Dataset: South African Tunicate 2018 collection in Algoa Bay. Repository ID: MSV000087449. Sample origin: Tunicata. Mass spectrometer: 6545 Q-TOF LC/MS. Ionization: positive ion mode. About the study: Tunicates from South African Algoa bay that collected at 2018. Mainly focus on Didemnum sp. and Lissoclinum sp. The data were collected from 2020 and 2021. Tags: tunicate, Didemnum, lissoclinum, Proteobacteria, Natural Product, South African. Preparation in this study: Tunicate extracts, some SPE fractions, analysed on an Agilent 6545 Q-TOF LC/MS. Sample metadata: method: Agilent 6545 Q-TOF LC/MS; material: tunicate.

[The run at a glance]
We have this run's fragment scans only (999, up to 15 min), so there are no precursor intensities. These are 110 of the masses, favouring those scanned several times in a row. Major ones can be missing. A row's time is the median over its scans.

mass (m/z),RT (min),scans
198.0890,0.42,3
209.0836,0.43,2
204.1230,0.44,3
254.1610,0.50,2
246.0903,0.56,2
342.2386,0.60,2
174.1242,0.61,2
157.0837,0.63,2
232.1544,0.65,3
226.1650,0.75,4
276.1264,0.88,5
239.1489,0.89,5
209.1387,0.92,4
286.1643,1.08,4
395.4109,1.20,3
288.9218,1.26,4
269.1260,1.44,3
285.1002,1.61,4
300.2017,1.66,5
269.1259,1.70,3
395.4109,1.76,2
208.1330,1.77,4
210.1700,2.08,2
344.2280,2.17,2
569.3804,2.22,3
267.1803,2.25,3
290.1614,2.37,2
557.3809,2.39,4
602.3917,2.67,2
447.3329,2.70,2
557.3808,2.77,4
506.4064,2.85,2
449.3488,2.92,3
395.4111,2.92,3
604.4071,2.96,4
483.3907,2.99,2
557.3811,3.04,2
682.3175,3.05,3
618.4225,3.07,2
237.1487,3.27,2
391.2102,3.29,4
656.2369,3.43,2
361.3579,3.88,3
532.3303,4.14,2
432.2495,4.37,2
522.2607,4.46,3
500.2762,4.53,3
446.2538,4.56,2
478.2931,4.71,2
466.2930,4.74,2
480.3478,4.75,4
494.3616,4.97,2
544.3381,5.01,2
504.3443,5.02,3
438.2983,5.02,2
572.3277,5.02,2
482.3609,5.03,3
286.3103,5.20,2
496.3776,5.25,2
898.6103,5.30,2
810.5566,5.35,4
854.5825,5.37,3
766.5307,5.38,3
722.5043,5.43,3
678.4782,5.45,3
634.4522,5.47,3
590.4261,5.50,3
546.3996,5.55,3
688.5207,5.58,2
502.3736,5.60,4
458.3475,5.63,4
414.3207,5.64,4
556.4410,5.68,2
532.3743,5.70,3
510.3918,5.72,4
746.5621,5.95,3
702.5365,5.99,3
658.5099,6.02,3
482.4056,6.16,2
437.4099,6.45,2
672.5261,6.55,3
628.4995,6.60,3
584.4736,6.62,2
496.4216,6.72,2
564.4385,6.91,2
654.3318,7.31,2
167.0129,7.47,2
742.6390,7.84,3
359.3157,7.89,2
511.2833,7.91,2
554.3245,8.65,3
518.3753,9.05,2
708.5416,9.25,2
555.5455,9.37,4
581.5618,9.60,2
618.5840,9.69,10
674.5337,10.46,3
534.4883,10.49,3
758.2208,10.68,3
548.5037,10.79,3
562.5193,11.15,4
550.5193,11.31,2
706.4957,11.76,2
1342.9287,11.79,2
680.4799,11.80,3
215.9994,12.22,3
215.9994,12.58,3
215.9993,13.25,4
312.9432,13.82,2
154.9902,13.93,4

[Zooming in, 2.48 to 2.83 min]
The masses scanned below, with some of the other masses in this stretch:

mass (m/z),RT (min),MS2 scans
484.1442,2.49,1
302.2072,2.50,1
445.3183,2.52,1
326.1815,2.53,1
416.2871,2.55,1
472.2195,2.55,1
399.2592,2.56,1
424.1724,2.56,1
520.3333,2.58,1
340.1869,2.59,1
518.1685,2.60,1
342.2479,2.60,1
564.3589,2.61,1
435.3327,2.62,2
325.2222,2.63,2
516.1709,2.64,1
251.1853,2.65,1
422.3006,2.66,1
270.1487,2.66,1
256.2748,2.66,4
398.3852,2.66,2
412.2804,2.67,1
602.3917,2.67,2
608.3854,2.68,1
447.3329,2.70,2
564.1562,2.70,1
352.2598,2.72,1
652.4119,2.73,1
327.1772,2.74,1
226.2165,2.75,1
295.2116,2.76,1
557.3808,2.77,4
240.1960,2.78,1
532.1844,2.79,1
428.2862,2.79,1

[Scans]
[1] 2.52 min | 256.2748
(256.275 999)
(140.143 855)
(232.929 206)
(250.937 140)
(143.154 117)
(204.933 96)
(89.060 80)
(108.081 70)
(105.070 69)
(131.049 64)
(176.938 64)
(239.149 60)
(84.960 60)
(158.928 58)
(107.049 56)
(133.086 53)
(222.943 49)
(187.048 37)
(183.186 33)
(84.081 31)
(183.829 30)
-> Fragments with one fitting formula: 143.154 C8H19N2+, 140.143 C9H18N+. Ranked ion formulas (unconfirmed): C15H34N3+, score 0.09.

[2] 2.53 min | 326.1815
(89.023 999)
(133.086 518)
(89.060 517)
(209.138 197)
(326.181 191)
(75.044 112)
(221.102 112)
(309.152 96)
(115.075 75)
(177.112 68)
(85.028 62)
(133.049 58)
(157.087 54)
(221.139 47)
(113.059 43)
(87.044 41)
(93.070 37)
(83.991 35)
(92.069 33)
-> Likely 1,3,6,9,12,15,18-heptaoxacycloicosan-2-one, O=C1OCCOCCOCCOCCOCCOCCO1 (C13H24O8, [M+NH4]+).
Ranked candidates for C13H24O8 [M+NH4]+:
- 0.71 1,3,6,9,12,15,18-heptaoxacycloicosan-2-one, O=C1OCCOCCOCCOCCOCCOCCO1
- 0.29 none of these
Assigned peaks:
- m/z 326.181 precursor
- m/z 221.139 C10H21O5+ (C3H7NO3 lost)
- m/z 221.102 C9H17O6+ (C4H11NO2 lost)
- m/z 209.138 C9H21O5+ (C4H7NO3 lost)
- m/z 177.112 C8H17O4+ (C5H11NO4 lost)
- m/z 157.087 C8H13O3+
- m/z 133.086 C6H13O3+ (C7H15NO5 lost)
- m/z 133.049 C5H9O4+ (C8H19NO4 lost)
- m/z 115.075 C6H11O2+
- m/z 113.059 C6H9O2+
- m/z 89.060 C4H9O2+
- m/z 89.023 C3H5O3+
- m/z 87.044 C4H7O2+
- m/z 85.028 C4H5O2+
- m/z 75.044 C3H7O2+

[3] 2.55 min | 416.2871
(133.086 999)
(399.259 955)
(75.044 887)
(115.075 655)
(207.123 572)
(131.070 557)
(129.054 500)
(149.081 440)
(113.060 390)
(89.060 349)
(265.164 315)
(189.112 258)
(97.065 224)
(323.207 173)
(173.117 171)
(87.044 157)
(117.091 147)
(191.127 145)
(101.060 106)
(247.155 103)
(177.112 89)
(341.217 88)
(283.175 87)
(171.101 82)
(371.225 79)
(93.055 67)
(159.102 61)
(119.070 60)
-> Level 4: C19H37N5O5 | [M+H]+.
Assigned peaks:
- m/z 399.259 C19H35N4O5+ (NH3 lost)
- m/z 341.217 C16H29N4O4+ (C3H9NO lost)
- m/z 323.207 C16H27N4O3+
- m/z 283.175 C13H23N4O3+ (C6H15NO2 lost)
- m/z 207.123 C9H19O5+
- m/z 191.127 C9H19O4+
- m/z 189.112 C9H17O4+
- m/z 173.117 C9H17O3+
- m/z 171.101 C9H15O3+
- m/z 159.102 C8H15O3+
- m/z 149.081 C6H13O4+
- m/z 131.070 C6H11O3+
- m/z 129.054 C6H9O3+
- m/z 119.070 C5H11O3+
- m/z 117.091 C6H13O2+
- m/z 115.075 C6H11O2+
- m/z 113.060 C6H9O2+
- m/z 101.060 C5H9O2+
- m/z 97.065 C6H9O+
- m/z 93.055 C3H9O3+
- m/z 87.044 C4H7O2+
- m/z 75.044 C3H7O2+

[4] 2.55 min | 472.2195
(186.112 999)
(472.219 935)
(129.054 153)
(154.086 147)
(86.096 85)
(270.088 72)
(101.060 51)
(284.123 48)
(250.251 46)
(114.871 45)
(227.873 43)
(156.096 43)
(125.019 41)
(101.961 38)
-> Fragments with one fitting formula: 154.086 C8H12NO2+, 129.054 C6H9O3+, 101.060 C5H9O2+, 86.096 C5H12N+.

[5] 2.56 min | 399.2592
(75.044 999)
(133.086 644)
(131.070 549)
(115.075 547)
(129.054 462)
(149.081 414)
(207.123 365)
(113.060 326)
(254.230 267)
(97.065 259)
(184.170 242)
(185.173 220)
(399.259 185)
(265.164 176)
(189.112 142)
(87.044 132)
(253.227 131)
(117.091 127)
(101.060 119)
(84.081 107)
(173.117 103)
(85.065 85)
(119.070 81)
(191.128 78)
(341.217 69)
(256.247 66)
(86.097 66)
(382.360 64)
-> Comes out with scan 3, and together they fit one molecule, C19H37N5O5, as [M+H]+ there and [M+H-NH3]+ here. From this scan alone: Fragments with one fitting formula: 173.117 C9H17O3+, 149.081 C6H13O4+, 133.086 C6H13O3+, 131.070 C6H11O3+, 129.054 C6H9O3+, 119.070 C5H11O3+, 117.091 C6H13O2+, 115.075 C6H11O2+, 113.060 C6H9O2+, 101.060 C5H9O2+, 97.065 C6H9O+, 87.044 C4H7O2+, 86.097 C5H12N+, 85.065 C5H9O+, 84.081 C5H10N+, 75.044 C3H7O2+. Often a marker: 133.086 (polyethylene glycol unit); isomers are possible.

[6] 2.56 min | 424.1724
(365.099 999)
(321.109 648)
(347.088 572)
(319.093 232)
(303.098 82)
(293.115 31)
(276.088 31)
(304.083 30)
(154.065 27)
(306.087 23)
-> Precursor loses C3H9N to 365.099.

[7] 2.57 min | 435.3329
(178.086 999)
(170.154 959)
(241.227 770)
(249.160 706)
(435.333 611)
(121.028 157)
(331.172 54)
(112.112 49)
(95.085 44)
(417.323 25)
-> Likely formula C24H42N4O3 ([M+H]+, ion C24H43N4O3+). Likely class: Benzene and substituted derivatives.
Ranked candidates for C24H42N4O3 [M+H]+:
- 0.21 CCCCCCC(=O)NCCCNCCCCNCCCNC(=O)c1ccc(O)cc1 (in silico)
- 0.79 none of these
Assigned peaks:
- m/z 435.333 precursor
- m/z 249.160 C14H21N2O2+ (C10H22N2O lost)
- m/z 241.227 C14H29N2O+ (C10H14N2O2 lost)
- m/z 178.086 C10H12NO2+
- m/z 170.154 C10H20NO+
- m/z 121.028 C7H5O2+
- m/z 112.112 C7H14N+
- m/z 95.085 C7H11+

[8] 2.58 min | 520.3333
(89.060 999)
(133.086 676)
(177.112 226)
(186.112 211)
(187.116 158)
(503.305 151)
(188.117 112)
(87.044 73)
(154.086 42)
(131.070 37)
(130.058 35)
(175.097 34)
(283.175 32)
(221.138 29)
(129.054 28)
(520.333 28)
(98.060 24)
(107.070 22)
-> Ion formula C22H50NO12+; adduct and structure open. Likely class: Organooxygen compounds.
Assigned peaks:
- m/z 520.333 precursor
- m/z 503.305 C22H47O12+ (NH3 lost)
- m/z 186.112 C9H16NO3+
- m/z 177.112 C8H17O4+
- m/z 154.086 C8H12NO2+
- m/z 133.086 C6H13O3+
- m/z 89.060 C4H9O2+
- m/z 87.044 C4H7O2+

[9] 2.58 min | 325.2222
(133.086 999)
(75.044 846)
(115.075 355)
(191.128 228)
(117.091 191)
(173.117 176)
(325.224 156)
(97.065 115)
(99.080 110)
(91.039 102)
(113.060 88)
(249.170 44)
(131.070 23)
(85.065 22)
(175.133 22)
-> Likely formula C15H32O7 ([M+H]+, ion C15H33O7+).
Ranked candidates for C15H32O7 [M+H]+:
- 0.12 CC(O)COCC(COCC(C)OCC(C)O)OCC(C)O
- 0.05 CC(O)COC(C)COCC(O)COC(C)COC(C)CO
- 0.83 none of these
Assigned peaks:
- m/z 325.224 precursor
- m/z 249.170 C12H25O5+ (C3H8O2 lost)
- m/z 191.128 C9H19O4+ (C6H14O3 lost)
- m/z 173.117 C9H17O3+
- m/z 133.086 C6H13O3+ (C9H20O4 lost)
- m/z 117.091 C6H13O2+
- m/z 115.075 C6H11O2+
- m/z 113.060 C6H9O2+
- m/z 99.080 C6H11O+
- m/z 97.065 C6H9O+
- m/z 91.039 C3H7O3+
- m/z 75.044 C3H7O2+

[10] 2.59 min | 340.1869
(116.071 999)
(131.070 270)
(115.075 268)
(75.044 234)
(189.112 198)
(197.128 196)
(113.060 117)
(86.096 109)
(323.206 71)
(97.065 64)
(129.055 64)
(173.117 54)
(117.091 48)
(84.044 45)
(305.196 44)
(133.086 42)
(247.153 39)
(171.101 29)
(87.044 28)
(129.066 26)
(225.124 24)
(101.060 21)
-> Ion formula probably C16H26N3O5+.
Ranked candidates for C16H25N3O5 [M+H]+:
- 0.18 CC(C)CC(NC(=O)C1CCC(=O)N1)C(=O)N1CCCC1C(=O)O
- 0.16 CCC(C)C(NC(=O)C1CCC(=O)N1)C(=O)N1CCCC1C(=O)O
- 0.03 CC=C(NC=O)C(=O)NC(CC(C)C)C(=O)N1CCCC1C(=O)O (in silico)
- 0.63 none of these
Assigned peaks:
- m/z 197.128 C10H17N2O2+ (C6H9NO3 lost)
- m/z 189.112 C9H17O4+ (C7H9N3O lost)
- m/z 173.117 C9H17O3+ (C7H9N3O2 lost)
- m/z 133.086 C6H13O3+
- m/z 131.070 C6H11O3+
- m/z 129.055 C6H9O3+
- m/z 117.091 C6H13O2+
- m/z 116.071 C5H10NO2+
- m/z 115.075 C6H11O2+
- m/z 113.060 C6H9O2+
- m/z 97.065 C6H9O+
- m/z 86.096 C5H12N+
- m/z 84.044 C4H6NO+
- m/z 75.044 C3H7O2+

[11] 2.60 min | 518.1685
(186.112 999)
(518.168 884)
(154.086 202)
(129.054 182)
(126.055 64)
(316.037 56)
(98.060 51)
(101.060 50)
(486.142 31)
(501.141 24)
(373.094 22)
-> Fragments with one fitting formula: 154.086 C8H12NO2+, 129.054 C6H9O3+, 126.055 C6H8NO2+, 101.060 C5H9O2+, 98.060 C5H8NO+. Ranked ion formulas (unconfirmed): C29H25N3NaO5+, score 0.43; C25H29ClN3O7+, score 0.09.

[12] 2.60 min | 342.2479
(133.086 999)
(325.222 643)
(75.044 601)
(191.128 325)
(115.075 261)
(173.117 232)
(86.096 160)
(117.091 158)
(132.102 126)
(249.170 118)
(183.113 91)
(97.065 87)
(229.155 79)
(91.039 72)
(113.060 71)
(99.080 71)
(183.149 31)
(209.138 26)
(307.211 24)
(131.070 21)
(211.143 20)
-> Elutes with scan 9, and the two masses fit one molecule, C15H32O7, as [M+H]+ there and [M+NH4]+ here. So this ion is probably C15H36NO7+.
Ranked candidates for C15H32O7 [M+NH4]+:
- 0.12 CC(O)COCC(COCC(C)OCC(C)O)OCC(C)O
- 0.88 none of these
Assigned peaks:
- m/z 325.222 C15H33O7+ (NH3 lost)
- m/z 249.170 C12H25O5+
- m/z 173.117 C9H17O3+
- m/z 133.086 C6H13O3+
- m/z 117.091 C6H13O2+
- m/z 115.075 C6H11O2+
- m/z 113.060 C6H9O2+
- m/z 99.080 C6H11O+
- m/z 97.065 C6H9O+
- m/z 91.039 C3H7O3+
- m/z 75.044 C3H7O2+

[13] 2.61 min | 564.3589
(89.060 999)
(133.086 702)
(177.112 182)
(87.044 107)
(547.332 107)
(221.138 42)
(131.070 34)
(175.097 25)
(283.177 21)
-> Putatively dodecaethylene glycol (C24H50O13, [M+NH4]+): OCCOCCOCCOCCOCCOCCOCCOCCOCCOCCOCCOCCO. Belongs to Organooxygen compounds.
Assigned peaks:
- m/z 547.332 C24H51O13+ (NH3 lost)
- m/z 221.138 C10H21O5+ (piece *CCOCCOCCOCCOCCO)
- m/z 177.112 C8H17O4+ (piece *CCOCCOCCOCCO)
- m/z 175.097 C8H15O4+
- m/z 133.086 C6H13O3+ (piece *CCOCCOCCO)
- m/z 131.070 C6H11O3+
- m/z 89.060 C4H9O2+ (piece *CCOCCO)
- m/z 87.044 C4H7O2+

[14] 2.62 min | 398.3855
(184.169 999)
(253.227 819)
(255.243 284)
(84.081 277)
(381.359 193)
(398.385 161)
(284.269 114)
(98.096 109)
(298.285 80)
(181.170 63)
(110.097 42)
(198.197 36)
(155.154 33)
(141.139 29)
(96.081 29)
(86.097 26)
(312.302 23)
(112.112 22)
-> Likely formula C22H47N5O ([M+H]+, ion C22H48N5O+).
Assigned peaks:
- m/z 398.385 precursor
- m/z 381.359 C22H45N4O+ (NH3 lost)
- m/z 298.285 C17H36N3O+ (C5H12N2 lost)
- m/z 284.269 C16H34N3O+ (C6H14N2 lost)
- m/z 255.243 C15H31N2O+ (C7H17N3 lost)
- m/z 253.227 C15H29N2O+ (C7H19N3 lost)
- m/z 184.169 C11H22NO+
- m/z 181.170 C11H21N2+
- m/z 110.097 C7H12N+
- m/z 98.096 C6H12N+
- m/z 84.081 C5H10N+

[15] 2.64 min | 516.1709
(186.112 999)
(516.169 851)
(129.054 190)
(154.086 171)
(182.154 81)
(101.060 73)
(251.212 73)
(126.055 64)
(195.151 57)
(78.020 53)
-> Fragments with one fitting formula: 154.086 C8H12NO2+, 129.054 C6H9O3+, 126.055 C6H8NO2+, 101.060 C5H9O2+.

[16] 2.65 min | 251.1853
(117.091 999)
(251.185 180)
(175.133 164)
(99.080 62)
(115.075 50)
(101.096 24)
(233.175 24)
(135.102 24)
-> Likely formula C12H26O5 ([M+H]+, ion C12H27O5+). Likely class: Organooxygen compounds.
Ranked candidates for C12H26O5 [M+H]+:
- 0.29 CC(O)COCC(C)OC(C)COCC(C)O
- 0.18 Tetrapropylene glycol, CC(O)COC(C)COC(C)COC(C)CO
- 0.17 CC(O)COC(C)COCC(C)OCC(C)O
- 0.09 1-[2-[2-(2-hydroxypropoxy)propoxy]propoxy]propan-2-ol, CC(O)COCC(C)OCC(C)OCC(C)O
- 0.09 3-[3-[3-(3-hydroxypropoxy)propoxy]propoxy]propan-1-ol, OCCCOCCCOCCCOCCCO
- 0.18 none of these
Assigned peaks:
- m/z 251.185 precursor
- m/z 175.133 C9H19O3+ (C3H8O2 lost)
- m/z 117.091 C6H13O2+ (C6H14O3 lost)
- m/z 115.075 C6H11O2+
- m/z 99.080 C6H11O+

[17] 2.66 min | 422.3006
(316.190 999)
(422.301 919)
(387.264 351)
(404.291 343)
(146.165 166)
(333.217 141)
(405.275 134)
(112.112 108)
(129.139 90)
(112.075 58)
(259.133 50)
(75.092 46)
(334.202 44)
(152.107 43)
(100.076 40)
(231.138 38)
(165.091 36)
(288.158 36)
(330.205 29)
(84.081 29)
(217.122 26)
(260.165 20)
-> Ion formula probably C23H40N3O4+.
Assigned peaks:
- m/z 422.301 precursor
- m/z 405.275 C23H37N2O4+ (NH3 lost)
- m/z 404.291 C23H38N3O3+ (H2O lost)
- m/z 387.264 C23H35N2O3+ (H2O + NH3 lost)
- m/z 334.202 C19H28NO4+ (C4H12N2 lost)
- m/z 333.217 C19H29N2O3+ (C4H11NO lost)
- m/z 152.107 C9H14NO+
- m/z 146.165 C7H20N3+
- m/z 129.139 C7H17N2+
- m/z 112.112 C7H14N+
- m/z 112.075 C6H10NO+
- m/z 75.092 C3H11N2+

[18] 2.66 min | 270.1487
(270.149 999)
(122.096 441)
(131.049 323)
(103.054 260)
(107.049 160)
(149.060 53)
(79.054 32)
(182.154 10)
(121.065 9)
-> Likely formula C17H19NO2 ([M+H]+, ion C17H20NO2+).
Assigned peaks:
- m/z 270.149 precursor
- m/z 149.060 C9H9O2+ (C8H11N lost)
- m/z 131.049 C9H7O+ (C8H13NO lost)
- m/z 122.096 C8H12N+ (C9H8O2 lost)
- m/z 107.049 C7H7O+ (C10H13NO lost)
- m/z 103.054 C8H7+ (C9H13NO2 lost)
- m/z 79.054 C6H7+ (C11H13NO2 lost)

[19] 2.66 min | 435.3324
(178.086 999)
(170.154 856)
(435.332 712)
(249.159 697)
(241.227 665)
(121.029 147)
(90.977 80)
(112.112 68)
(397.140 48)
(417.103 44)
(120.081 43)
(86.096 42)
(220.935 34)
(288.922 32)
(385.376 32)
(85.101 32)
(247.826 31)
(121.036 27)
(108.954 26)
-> Likely formula C24H42N4O3 ([M+H]+, ion C24H43N4O3+). Likely class: Benzene and substituted derivatives.
Ranked candidates for C24H42N4O3 [M+H]+:
- 0.21 CCCCCCC(=O)NCCCNCCCCNCCCNC(=O)c1ccc(O)cc1 (in silico)
- 0.79 none of these
Assigned peaks:
- m/z 435.332 precursor
- m/z 249.159 C14H21N2O2+ (C10H22N2O lost)
- m/z 241.227 C14H29N2O+ (C10H14N2O2 lost)
- m/z 178.086 C10H12NO2+
- m/z 170.154 C10H20NO+
- m/z 121.029 C7H5O2+
- m/z 120.081 C8H10N+
- m/z 112.112 C7H14N+
- m/z 86.096 C5H12N+

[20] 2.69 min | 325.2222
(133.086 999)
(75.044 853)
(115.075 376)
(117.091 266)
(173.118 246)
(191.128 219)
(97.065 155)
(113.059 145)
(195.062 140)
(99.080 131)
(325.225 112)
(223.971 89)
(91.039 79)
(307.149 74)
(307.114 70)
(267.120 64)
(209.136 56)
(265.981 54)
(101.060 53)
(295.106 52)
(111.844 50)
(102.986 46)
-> Likely formula C15H32O7 ([M+H]+, ion C15H33O7+).
Ranked candidates for C15H32O7 [M+H]+:
- 0.12 CC(O)COCC(COCC(C)OCC(C)O)OCC(C)O
- 0.05 CC(O)COC(C)COCC(O)COC(C)COC(C)CO
- 0.83 none of these
Assigned peaks:
- m/z 325.225 precursor
- m/z 191.128 C9H19O4+ (C6H14O3 lost)
- m/z 173.118 C9H17O3+
- m/z 133.086 C6H13O3+ (C9H20O4 lost)
- m/z 117.091 C6H13O2+
- m/z 115.075 C6H11O2+
- m/z 113.059 C6H9O2+
- m/z 101.060 C5H9O2+
- m/z 99.080 C6H11O+
- m/z 97.065 C6H9O+
- m/z 91.039 C3H7O3+
- m/z 75.044 C3H7O2+

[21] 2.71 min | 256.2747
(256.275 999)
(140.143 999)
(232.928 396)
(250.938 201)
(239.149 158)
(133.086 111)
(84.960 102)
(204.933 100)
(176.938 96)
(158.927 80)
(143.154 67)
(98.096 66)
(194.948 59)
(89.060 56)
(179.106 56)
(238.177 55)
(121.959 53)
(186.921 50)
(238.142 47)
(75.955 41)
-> Fragments with one fitting formula: 143.154 C8H19N2+, 140.143 C9H18N+, 98.096 C6H12N+.

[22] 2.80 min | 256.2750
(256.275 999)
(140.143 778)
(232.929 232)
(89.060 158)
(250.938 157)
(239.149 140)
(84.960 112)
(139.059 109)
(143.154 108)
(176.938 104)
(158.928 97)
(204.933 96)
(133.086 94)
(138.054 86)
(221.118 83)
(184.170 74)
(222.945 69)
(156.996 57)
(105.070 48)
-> Fragments with one fitting formula: 143.154 C8H19N2+, 140.143 C9H18N+.

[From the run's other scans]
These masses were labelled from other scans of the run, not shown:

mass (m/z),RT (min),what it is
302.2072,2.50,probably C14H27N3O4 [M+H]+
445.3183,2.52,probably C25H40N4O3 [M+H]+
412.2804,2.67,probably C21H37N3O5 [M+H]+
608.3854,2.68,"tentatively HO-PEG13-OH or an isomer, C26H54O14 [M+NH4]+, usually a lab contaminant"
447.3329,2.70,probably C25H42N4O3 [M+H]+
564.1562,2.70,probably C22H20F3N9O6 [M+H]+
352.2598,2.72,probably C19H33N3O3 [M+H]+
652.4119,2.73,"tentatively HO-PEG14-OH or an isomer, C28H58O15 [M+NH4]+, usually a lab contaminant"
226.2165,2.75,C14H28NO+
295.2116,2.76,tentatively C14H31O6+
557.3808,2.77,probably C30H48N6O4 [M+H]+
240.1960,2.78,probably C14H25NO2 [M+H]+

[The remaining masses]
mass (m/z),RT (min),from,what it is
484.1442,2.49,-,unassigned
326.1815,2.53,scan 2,"likely 1,3,6,9,12,15,18-heptaoxacycloicosan-2-one, C13H24O8 [M+NH4]+, usually a lab contaminant"
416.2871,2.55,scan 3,probably C19H37N5O5 [M+H]+
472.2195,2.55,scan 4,unassigned
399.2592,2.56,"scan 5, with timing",probably [M+H-NH3]+ of the molecule that gives 416.2871 (C19H37N5O5)
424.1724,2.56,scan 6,unassigned
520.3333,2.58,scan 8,C22H50NO12+
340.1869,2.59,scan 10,tentatively C16H26N3O5+
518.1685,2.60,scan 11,unassigned
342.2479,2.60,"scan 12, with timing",probably [M+NH4]+ of the molecule that gives 325.2222 (C15H32O7)
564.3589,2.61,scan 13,"putatively dodecaethylene glycol, C24H50O13 [M+NH4]+, usually a lab contaminant"
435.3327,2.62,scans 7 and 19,probably C24H42N4O3 [M+H]+
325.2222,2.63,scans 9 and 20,probably C15H32O7 [M+H]+
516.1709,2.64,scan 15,unassigned
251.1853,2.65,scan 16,probably C12H26O5 [M+H]+
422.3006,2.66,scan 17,tentatively C23H40N3O4+
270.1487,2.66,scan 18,probably C17H19NO2 [M+H]+
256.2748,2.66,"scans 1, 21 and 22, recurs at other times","unassigned (perhaps background, or a peak's tail)"
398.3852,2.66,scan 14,probably C22H47N5O [M+H]+
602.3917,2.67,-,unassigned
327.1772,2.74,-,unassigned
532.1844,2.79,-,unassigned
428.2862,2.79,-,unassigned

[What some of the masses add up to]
- At 2.55 min, 2 masses probably come from one molecule, C19H37N5O5: 416.2871 [M+H]+ and 399.2592 [M+H-NH3]+.
- At 2.63 min, 2 masses probably come from one molecule, C15H32O7: 325.2222 [M+H]+ and 342.2479 [M+NH4]+.